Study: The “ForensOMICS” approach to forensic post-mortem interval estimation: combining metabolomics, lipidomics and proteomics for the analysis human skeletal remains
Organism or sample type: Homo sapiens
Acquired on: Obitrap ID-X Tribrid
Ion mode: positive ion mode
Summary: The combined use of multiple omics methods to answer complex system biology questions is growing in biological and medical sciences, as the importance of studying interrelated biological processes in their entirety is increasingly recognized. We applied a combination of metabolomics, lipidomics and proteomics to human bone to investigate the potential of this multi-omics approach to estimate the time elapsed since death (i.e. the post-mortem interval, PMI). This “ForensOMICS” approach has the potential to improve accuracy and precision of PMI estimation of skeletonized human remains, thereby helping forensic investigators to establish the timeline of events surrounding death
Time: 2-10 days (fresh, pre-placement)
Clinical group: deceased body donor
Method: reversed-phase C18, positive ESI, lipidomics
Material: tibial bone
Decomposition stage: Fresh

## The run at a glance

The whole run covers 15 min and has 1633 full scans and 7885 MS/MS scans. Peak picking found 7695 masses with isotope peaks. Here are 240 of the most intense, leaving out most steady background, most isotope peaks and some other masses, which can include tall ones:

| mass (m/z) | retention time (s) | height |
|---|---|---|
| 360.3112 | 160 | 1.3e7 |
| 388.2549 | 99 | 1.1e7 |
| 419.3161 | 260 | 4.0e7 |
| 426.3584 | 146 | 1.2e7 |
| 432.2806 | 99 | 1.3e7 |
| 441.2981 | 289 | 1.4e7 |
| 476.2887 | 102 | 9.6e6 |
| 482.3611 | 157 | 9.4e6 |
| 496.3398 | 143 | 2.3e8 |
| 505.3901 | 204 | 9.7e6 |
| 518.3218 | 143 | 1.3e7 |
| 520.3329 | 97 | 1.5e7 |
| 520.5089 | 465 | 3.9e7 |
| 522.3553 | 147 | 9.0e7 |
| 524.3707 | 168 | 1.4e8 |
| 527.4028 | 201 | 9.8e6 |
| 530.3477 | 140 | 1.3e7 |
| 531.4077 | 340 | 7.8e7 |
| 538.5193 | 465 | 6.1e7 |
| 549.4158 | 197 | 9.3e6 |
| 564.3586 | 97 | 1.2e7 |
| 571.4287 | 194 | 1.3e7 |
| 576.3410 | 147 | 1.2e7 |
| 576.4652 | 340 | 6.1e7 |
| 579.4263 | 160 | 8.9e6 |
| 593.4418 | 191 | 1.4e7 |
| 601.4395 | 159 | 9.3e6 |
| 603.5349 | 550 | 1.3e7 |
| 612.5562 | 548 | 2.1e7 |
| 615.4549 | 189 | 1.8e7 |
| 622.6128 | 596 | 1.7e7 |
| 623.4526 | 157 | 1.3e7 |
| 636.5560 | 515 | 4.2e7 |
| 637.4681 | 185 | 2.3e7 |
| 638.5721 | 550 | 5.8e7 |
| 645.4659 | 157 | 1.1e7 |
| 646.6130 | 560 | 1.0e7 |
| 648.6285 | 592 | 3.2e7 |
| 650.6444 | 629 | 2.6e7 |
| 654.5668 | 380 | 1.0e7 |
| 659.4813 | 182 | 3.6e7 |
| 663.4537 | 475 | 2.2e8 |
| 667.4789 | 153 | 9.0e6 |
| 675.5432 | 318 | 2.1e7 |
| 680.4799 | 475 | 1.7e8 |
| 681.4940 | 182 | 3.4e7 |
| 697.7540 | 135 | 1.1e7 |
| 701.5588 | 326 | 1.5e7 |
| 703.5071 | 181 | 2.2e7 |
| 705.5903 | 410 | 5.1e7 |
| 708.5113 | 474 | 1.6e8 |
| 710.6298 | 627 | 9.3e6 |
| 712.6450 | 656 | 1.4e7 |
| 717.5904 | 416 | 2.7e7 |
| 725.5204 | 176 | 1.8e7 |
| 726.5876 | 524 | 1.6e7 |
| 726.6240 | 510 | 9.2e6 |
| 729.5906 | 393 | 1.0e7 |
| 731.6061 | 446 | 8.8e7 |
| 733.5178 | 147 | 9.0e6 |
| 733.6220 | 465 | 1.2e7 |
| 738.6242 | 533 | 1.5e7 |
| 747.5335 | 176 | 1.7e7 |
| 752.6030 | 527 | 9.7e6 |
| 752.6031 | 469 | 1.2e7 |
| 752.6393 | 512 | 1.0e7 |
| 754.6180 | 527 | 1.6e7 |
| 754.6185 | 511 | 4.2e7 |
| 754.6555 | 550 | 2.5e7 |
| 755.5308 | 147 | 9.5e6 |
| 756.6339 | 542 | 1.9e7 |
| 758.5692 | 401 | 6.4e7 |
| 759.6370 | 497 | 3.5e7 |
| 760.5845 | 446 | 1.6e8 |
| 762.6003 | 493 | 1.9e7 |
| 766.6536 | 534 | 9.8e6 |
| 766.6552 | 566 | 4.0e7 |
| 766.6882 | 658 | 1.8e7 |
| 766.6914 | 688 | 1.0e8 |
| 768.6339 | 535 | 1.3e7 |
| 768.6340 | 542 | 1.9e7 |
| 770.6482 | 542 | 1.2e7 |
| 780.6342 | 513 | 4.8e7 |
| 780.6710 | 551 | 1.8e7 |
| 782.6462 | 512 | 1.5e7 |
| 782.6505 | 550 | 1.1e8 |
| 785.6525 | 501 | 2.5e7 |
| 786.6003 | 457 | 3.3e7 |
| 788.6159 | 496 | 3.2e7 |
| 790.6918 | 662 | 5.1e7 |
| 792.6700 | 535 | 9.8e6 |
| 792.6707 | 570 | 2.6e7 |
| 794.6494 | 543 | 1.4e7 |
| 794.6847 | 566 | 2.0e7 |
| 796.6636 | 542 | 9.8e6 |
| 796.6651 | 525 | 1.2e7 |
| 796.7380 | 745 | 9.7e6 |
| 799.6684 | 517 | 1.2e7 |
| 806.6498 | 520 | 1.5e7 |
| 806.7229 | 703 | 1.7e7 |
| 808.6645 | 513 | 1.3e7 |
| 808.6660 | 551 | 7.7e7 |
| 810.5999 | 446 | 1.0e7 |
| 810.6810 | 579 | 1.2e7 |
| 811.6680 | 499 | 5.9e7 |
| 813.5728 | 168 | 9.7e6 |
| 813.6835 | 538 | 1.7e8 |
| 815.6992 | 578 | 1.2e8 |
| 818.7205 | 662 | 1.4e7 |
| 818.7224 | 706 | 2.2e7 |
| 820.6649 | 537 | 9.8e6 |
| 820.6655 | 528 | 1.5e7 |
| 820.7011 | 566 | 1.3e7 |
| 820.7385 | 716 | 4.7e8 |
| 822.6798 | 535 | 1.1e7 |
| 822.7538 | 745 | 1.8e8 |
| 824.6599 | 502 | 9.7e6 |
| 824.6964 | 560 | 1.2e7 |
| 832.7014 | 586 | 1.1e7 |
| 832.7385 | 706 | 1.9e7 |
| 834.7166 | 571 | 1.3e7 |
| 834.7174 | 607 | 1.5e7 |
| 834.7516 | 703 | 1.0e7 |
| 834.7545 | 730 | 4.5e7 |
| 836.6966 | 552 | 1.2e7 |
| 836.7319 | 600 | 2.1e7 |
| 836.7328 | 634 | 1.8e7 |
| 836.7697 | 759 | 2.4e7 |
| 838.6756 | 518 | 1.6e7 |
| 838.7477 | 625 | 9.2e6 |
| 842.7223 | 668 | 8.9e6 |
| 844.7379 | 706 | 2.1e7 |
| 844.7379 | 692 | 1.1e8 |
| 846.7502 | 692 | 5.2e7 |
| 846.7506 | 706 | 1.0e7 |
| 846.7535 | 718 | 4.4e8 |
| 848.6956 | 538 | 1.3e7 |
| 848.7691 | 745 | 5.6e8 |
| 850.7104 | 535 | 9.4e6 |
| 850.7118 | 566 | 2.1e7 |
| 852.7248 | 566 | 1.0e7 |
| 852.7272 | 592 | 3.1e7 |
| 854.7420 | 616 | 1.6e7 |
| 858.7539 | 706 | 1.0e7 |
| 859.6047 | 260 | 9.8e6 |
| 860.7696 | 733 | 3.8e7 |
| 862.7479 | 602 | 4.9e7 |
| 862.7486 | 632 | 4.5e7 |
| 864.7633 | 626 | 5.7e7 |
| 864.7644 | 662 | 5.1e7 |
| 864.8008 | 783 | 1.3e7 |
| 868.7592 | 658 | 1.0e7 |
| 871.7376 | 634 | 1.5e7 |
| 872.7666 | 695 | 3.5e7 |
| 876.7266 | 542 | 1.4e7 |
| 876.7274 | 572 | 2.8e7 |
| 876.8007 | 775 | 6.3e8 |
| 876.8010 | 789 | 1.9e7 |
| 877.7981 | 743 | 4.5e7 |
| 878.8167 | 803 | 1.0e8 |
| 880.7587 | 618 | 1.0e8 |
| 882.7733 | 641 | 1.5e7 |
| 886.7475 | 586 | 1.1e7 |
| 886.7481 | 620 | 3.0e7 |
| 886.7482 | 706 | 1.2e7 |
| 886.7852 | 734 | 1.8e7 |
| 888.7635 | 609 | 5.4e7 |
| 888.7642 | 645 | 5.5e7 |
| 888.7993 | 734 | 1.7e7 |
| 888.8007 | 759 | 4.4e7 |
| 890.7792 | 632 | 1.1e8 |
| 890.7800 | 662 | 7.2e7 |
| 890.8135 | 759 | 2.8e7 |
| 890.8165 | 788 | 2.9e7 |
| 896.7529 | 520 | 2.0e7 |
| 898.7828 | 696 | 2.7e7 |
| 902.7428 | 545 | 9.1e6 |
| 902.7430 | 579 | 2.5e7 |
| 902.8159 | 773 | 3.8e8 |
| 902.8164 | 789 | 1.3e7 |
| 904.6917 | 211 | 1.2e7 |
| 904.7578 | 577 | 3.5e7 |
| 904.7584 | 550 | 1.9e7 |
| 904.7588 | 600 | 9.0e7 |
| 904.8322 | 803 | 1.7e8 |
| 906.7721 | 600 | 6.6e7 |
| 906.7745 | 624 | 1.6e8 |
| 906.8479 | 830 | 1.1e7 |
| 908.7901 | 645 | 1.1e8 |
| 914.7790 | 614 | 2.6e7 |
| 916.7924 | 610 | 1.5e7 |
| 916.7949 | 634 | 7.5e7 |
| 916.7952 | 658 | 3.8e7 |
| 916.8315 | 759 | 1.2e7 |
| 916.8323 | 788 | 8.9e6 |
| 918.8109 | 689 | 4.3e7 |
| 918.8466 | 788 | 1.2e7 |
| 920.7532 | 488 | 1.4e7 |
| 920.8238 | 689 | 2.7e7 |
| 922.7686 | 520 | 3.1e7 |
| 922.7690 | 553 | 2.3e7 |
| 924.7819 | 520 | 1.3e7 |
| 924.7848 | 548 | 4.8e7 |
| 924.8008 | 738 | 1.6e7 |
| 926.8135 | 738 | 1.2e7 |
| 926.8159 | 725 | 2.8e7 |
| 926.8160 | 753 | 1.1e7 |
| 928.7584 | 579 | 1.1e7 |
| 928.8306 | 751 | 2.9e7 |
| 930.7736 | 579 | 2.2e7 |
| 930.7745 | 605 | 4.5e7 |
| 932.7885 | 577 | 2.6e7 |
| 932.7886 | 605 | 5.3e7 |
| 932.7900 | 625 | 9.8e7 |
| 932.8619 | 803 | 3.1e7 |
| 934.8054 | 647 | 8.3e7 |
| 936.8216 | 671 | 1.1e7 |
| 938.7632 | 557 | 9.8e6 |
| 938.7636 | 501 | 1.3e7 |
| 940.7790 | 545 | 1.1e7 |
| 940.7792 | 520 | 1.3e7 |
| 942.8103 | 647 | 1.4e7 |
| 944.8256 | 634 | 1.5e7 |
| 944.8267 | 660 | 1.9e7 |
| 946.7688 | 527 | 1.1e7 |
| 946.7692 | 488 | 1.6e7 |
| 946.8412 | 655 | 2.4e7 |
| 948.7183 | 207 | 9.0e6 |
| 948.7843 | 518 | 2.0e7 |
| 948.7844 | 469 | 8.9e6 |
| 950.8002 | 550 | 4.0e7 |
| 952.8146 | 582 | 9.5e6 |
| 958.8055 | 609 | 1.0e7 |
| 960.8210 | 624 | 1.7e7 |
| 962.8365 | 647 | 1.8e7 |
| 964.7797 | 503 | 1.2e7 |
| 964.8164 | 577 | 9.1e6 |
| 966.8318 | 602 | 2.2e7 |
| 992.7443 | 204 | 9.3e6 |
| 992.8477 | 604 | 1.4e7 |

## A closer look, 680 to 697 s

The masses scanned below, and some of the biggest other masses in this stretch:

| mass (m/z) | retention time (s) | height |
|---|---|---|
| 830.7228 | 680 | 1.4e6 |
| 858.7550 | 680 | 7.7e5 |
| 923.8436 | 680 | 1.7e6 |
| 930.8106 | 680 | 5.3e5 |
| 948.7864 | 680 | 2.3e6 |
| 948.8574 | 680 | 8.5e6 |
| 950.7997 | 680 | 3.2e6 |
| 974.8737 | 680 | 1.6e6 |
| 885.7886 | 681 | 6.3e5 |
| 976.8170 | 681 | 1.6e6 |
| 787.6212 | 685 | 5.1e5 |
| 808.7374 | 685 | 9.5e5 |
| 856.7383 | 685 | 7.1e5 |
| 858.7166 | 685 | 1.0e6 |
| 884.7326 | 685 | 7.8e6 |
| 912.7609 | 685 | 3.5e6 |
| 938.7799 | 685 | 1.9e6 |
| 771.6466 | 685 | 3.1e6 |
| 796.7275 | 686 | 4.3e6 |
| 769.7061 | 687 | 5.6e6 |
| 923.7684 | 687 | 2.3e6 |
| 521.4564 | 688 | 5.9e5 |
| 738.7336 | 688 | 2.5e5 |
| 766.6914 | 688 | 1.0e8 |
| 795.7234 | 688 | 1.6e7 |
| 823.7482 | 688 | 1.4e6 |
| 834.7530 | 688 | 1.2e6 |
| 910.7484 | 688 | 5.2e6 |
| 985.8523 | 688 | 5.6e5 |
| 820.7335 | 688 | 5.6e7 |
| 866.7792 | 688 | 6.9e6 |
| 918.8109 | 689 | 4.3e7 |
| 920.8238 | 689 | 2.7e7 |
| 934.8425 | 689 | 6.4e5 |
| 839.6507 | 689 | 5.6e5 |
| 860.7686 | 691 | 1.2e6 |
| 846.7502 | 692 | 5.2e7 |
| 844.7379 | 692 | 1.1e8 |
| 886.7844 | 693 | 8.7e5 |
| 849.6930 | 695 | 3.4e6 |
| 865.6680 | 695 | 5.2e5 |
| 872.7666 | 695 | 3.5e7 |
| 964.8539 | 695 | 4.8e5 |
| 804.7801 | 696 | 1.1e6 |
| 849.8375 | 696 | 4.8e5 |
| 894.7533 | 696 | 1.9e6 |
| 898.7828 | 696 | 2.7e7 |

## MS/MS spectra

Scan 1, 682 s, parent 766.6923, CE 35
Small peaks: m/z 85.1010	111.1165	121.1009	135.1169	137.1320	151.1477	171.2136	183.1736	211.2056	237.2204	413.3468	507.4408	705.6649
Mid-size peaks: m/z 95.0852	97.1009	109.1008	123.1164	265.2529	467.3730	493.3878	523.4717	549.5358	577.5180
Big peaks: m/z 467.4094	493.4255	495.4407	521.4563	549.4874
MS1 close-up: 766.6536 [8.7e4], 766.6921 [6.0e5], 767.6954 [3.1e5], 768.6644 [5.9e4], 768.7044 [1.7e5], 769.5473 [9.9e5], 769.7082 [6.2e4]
Lipid: TG 44:1 (C47H88O6, [M+NH4]+).

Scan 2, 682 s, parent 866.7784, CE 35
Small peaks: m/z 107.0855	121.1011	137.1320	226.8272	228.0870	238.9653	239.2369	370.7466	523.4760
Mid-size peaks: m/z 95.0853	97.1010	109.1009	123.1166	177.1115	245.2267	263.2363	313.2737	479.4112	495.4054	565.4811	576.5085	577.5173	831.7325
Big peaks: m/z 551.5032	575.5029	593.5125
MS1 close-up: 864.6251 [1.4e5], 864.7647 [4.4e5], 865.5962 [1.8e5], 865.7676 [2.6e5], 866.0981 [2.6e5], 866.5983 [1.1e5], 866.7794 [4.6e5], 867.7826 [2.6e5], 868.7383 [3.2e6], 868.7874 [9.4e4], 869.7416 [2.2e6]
Tentative composition C53H104NO7+.

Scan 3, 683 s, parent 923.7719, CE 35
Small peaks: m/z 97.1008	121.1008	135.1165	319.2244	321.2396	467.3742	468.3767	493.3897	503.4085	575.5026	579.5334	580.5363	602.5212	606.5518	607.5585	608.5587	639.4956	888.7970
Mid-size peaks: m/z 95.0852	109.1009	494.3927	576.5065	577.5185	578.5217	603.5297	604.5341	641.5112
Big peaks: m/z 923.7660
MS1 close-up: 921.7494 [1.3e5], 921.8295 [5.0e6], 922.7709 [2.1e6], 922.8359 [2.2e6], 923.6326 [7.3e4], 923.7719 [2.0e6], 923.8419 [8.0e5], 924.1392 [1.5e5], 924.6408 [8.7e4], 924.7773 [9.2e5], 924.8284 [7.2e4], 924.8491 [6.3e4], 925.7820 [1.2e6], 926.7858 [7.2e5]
By mass alone: 135.1165 C10H15+, 121.1008 C9H13+, 109.1009 C8H13+, 97.1008 C7H13+, 95.0852 C7H11+.

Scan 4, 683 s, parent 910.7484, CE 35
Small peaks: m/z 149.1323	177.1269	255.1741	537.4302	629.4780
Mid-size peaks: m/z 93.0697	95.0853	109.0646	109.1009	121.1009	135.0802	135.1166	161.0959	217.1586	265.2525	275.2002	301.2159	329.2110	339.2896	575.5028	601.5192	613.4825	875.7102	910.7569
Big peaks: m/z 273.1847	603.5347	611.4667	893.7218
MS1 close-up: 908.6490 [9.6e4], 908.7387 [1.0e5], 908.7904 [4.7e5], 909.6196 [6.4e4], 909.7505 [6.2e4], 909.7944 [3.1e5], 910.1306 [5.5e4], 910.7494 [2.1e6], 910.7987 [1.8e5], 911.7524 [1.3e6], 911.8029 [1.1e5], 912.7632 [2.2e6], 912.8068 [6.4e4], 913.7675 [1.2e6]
Neutral losses: NH3 to 893.7218. Tentative composition C57H100NO7+.

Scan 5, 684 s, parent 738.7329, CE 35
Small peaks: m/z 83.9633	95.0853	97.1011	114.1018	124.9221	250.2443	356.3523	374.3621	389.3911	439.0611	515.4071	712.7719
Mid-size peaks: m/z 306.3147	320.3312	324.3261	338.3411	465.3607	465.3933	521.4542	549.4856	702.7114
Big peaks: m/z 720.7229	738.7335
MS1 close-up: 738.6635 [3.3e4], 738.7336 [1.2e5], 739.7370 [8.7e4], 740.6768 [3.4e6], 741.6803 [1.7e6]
Neutral losses: H2O to 720.7229. A weak lead: Cer 47:0;O3, C47H95NO4, [M+H]+. Confidence 0.57.

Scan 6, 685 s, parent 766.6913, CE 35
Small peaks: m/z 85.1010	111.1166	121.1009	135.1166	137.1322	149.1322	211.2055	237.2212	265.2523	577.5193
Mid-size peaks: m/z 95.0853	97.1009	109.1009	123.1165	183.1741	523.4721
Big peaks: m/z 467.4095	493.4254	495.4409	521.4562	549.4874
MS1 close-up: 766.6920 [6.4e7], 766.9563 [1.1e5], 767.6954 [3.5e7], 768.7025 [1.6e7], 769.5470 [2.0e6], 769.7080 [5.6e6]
[M+NH4]+ of TG 44:1, C47H88O6 (rule-based lipid annotation).

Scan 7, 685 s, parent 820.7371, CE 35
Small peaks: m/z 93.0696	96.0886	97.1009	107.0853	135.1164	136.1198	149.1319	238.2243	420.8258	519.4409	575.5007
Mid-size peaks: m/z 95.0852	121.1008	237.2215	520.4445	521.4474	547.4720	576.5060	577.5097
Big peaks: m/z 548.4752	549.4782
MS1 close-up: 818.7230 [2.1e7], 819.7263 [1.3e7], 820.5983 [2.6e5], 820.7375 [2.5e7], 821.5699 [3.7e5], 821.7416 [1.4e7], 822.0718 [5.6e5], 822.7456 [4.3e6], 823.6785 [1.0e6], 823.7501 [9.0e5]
Composition C51H98NO6+; not identified further.

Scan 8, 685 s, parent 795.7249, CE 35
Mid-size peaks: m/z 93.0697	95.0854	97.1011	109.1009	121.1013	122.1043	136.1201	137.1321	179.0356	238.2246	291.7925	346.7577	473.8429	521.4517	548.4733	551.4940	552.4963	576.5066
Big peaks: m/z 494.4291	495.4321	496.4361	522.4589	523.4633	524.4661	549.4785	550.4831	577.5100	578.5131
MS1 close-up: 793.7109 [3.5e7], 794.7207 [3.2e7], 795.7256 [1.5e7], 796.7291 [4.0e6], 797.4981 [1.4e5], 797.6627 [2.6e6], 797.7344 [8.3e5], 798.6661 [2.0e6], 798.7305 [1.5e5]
Composition C49H96NO6+; not identified further. What was isolated is the M+1 isotope of that ion.

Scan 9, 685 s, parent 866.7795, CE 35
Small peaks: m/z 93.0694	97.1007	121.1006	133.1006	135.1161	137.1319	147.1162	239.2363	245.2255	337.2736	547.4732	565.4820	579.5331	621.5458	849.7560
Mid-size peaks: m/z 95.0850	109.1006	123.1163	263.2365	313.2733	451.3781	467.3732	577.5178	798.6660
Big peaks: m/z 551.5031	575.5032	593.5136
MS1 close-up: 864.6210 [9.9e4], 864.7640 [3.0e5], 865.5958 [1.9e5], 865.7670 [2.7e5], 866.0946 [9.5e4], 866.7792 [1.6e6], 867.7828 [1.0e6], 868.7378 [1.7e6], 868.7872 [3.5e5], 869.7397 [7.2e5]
Composition C53H104NO7+; not identified further. Confidence 0.96. Likely class: Glycerolipids.

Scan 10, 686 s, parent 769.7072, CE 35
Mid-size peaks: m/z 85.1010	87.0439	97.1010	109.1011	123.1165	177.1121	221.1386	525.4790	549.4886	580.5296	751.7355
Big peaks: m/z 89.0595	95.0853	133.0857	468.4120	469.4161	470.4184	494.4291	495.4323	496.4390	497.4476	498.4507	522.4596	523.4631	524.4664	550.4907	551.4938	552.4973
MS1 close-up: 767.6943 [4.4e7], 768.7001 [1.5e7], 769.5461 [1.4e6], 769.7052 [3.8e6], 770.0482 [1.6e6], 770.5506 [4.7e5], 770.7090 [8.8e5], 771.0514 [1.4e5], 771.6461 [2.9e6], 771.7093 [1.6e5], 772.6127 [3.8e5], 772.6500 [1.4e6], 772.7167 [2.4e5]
By mass alone: 133.0857 C6H13O3+, 109.1011 C8H13+, 97.1010 C7H13+, 95.0853 C7H11+, 89.0595 C4H9O2+.

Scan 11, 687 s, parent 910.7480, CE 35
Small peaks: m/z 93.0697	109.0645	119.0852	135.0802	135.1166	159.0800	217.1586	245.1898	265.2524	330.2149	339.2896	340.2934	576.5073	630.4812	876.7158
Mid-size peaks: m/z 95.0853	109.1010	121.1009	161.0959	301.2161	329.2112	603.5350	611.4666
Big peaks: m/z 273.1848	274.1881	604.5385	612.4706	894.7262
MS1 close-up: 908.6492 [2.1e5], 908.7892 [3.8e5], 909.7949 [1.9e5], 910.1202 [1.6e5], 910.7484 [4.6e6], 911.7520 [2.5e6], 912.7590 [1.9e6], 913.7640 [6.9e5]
Tentative composition C57H100NO7+.

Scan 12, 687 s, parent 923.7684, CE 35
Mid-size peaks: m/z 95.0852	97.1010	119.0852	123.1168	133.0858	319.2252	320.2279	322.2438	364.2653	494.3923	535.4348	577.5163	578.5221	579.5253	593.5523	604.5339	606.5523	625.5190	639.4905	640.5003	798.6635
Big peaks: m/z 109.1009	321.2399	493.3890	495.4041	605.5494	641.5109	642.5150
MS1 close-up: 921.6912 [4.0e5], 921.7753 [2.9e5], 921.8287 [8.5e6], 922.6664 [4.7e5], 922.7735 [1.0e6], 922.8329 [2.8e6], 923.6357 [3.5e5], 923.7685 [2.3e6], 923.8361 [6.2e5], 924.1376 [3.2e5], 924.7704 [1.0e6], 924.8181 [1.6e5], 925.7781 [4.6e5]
Tentative composition C57H104NaO7+.

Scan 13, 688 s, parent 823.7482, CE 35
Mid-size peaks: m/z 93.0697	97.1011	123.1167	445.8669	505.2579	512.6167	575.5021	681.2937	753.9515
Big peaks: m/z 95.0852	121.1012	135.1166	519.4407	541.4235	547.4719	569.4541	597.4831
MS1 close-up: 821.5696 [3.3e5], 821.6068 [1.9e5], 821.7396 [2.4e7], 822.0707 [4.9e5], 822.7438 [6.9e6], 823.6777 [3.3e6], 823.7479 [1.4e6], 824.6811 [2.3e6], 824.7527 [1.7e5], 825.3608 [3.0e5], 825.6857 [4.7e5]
Tentative composition C50H99N2O6+. This ion alone may not settle the call. The spectrum may be mixed.

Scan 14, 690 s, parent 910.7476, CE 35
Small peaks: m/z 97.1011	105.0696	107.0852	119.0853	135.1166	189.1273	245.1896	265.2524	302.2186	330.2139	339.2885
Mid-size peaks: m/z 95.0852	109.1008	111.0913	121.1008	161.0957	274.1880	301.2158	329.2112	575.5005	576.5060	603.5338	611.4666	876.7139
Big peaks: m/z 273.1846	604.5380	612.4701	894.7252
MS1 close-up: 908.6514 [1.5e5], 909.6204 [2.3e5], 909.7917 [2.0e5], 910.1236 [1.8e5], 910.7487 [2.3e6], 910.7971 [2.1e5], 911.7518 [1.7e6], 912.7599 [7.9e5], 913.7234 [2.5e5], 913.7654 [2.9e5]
Tentative composition C55H101NNaO7+. This ion alone may not settle the call. Confidence 0.74.

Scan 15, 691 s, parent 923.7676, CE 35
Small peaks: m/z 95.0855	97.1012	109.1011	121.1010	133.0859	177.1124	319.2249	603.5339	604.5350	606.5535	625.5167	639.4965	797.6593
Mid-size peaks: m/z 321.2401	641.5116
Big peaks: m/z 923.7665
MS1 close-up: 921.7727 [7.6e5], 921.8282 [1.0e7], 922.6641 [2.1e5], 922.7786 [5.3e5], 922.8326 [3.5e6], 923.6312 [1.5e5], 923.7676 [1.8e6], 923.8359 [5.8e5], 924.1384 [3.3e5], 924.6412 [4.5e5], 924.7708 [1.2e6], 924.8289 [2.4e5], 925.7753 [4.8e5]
Tentative composition C57H104NaO7+.

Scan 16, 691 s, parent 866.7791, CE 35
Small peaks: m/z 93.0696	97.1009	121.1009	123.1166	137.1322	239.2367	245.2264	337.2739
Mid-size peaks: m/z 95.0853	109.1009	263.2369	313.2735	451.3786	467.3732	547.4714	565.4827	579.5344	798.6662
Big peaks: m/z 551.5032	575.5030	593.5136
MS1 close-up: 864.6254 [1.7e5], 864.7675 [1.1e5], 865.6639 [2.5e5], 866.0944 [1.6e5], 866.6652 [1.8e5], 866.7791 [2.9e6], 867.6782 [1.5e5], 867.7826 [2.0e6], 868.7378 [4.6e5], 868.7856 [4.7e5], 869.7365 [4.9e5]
Tentative composition C53H104NO7+.

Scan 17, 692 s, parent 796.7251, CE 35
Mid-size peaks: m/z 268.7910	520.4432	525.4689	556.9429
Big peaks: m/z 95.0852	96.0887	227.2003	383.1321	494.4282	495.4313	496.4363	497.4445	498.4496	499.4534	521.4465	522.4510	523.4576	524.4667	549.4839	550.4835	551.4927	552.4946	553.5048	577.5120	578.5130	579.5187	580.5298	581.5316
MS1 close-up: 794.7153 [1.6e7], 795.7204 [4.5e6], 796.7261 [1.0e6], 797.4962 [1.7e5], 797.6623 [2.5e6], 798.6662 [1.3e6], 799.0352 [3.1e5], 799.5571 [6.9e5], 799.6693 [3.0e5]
By mass alone: 95.0852 C7H11+.

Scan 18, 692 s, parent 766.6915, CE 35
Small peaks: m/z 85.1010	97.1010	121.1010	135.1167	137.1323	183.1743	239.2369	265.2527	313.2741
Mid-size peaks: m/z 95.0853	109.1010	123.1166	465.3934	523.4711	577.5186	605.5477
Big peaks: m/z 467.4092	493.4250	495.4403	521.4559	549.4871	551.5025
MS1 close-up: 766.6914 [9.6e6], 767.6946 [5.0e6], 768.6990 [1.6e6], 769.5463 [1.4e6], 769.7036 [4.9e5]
triacylglycerol; TG 44:1; C47H88O6; [M+NH4]+.

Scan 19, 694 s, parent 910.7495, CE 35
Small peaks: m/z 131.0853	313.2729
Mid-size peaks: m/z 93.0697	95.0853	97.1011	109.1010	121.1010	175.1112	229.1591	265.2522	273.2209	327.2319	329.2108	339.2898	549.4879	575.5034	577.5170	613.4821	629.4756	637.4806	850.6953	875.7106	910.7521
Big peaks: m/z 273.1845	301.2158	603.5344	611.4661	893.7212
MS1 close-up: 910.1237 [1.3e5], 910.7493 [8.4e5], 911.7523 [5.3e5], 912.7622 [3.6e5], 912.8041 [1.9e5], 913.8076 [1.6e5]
Neutral losses: NH3 to 893.7212. Tentative composition C57H100NO7+.

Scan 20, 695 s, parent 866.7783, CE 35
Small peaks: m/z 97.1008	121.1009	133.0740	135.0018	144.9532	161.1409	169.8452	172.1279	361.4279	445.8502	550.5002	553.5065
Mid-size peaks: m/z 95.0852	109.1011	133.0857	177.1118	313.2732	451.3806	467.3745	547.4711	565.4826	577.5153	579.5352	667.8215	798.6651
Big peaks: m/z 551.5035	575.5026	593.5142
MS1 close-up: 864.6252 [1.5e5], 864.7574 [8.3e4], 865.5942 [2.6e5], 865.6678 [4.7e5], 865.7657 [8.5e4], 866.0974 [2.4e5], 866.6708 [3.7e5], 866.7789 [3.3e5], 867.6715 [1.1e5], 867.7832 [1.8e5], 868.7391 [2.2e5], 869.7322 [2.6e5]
Tentative composition C53H104NO7+.

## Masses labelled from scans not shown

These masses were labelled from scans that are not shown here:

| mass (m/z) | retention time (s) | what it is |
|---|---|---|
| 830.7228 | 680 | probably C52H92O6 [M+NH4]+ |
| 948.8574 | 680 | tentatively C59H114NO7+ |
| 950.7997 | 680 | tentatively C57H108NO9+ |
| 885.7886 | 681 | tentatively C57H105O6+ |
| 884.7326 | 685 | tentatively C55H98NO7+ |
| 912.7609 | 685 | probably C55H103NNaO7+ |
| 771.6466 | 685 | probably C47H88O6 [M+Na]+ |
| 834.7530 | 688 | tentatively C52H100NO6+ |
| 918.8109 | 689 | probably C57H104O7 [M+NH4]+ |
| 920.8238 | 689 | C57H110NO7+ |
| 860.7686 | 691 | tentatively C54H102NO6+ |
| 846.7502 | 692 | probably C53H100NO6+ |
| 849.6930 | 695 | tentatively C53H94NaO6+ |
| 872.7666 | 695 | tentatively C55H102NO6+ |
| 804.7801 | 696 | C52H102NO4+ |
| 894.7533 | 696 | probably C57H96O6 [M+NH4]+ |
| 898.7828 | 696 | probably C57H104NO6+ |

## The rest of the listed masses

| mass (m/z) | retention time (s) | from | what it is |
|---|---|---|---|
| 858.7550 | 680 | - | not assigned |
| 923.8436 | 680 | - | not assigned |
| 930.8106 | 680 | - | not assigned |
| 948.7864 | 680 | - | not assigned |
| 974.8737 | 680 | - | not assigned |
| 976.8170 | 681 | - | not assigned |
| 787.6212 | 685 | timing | probably [M+K]+ of the molecule that gives 771.6466 (C47H88O6) |
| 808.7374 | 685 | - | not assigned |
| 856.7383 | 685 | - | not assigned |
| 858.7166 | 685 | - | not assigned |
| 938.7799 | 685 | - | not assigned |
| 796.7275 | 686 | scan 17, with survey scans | probably an isotope peak of 792.7070 |
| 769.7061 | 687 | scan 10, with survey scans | probably an isotope peak of 766.6914 |
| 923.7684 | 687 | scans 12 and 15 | tentatively C57H104NaO7+ |
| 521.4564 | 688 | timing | probably an in-source fragment of the molecule that gives 766.6914 (TG 44:1) |
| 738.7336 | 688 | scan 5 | tentatively Cer 47:0;O3, C47H95NO4 [M+H]+ |
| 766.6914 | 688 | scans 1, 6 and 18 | TG 44:1, C47H88O6 [M+NH4]+ |
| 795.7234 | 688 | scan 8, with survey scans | probably an isotope peak of 792.7070 |
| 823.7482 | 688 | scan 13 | tentatively C50H99N2O6+ (the spectrum may be mixed) |
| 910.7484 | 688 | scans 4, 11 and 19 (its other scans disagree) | tentatively C57H100NO7+ |
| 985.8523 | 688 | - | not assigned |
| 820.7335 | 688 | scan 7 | probably C51H98NO6+ |
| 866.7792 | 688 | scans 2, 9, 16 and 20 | tentatively C53H104NO7+ |
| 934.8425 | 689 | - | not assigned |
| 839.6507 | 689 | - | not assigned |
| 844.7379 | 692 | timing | probably [M+NH4]+ of the molecule that gives 849.6930 (tentatively C53H94O6) |
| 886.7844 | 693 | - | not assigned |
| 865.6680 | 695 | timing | probably [M+K]+ of the molecule that gives 849.6930 (tentatively C53H94O6) |
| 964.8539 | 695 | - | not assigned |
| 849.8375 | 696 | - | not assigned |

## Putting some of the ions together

- At 685 s, 2 masses probably come from one molecule, C47H88O6: 771.6466 [M+Na]+ and 787.6212 [M+K]+.
- At 688 s, 2 masses probably come from one molecule, TG 44:1 (C47H88O6): 766.6914 [M+NH4]+ and 521.4564 fragment.
- At 695 s, 3 masses probably come from one molecule, C53H94O6: 849.6930 [M+Na]+, 844.7379 [M+NH4]+ and 865.6680 [M+K]+.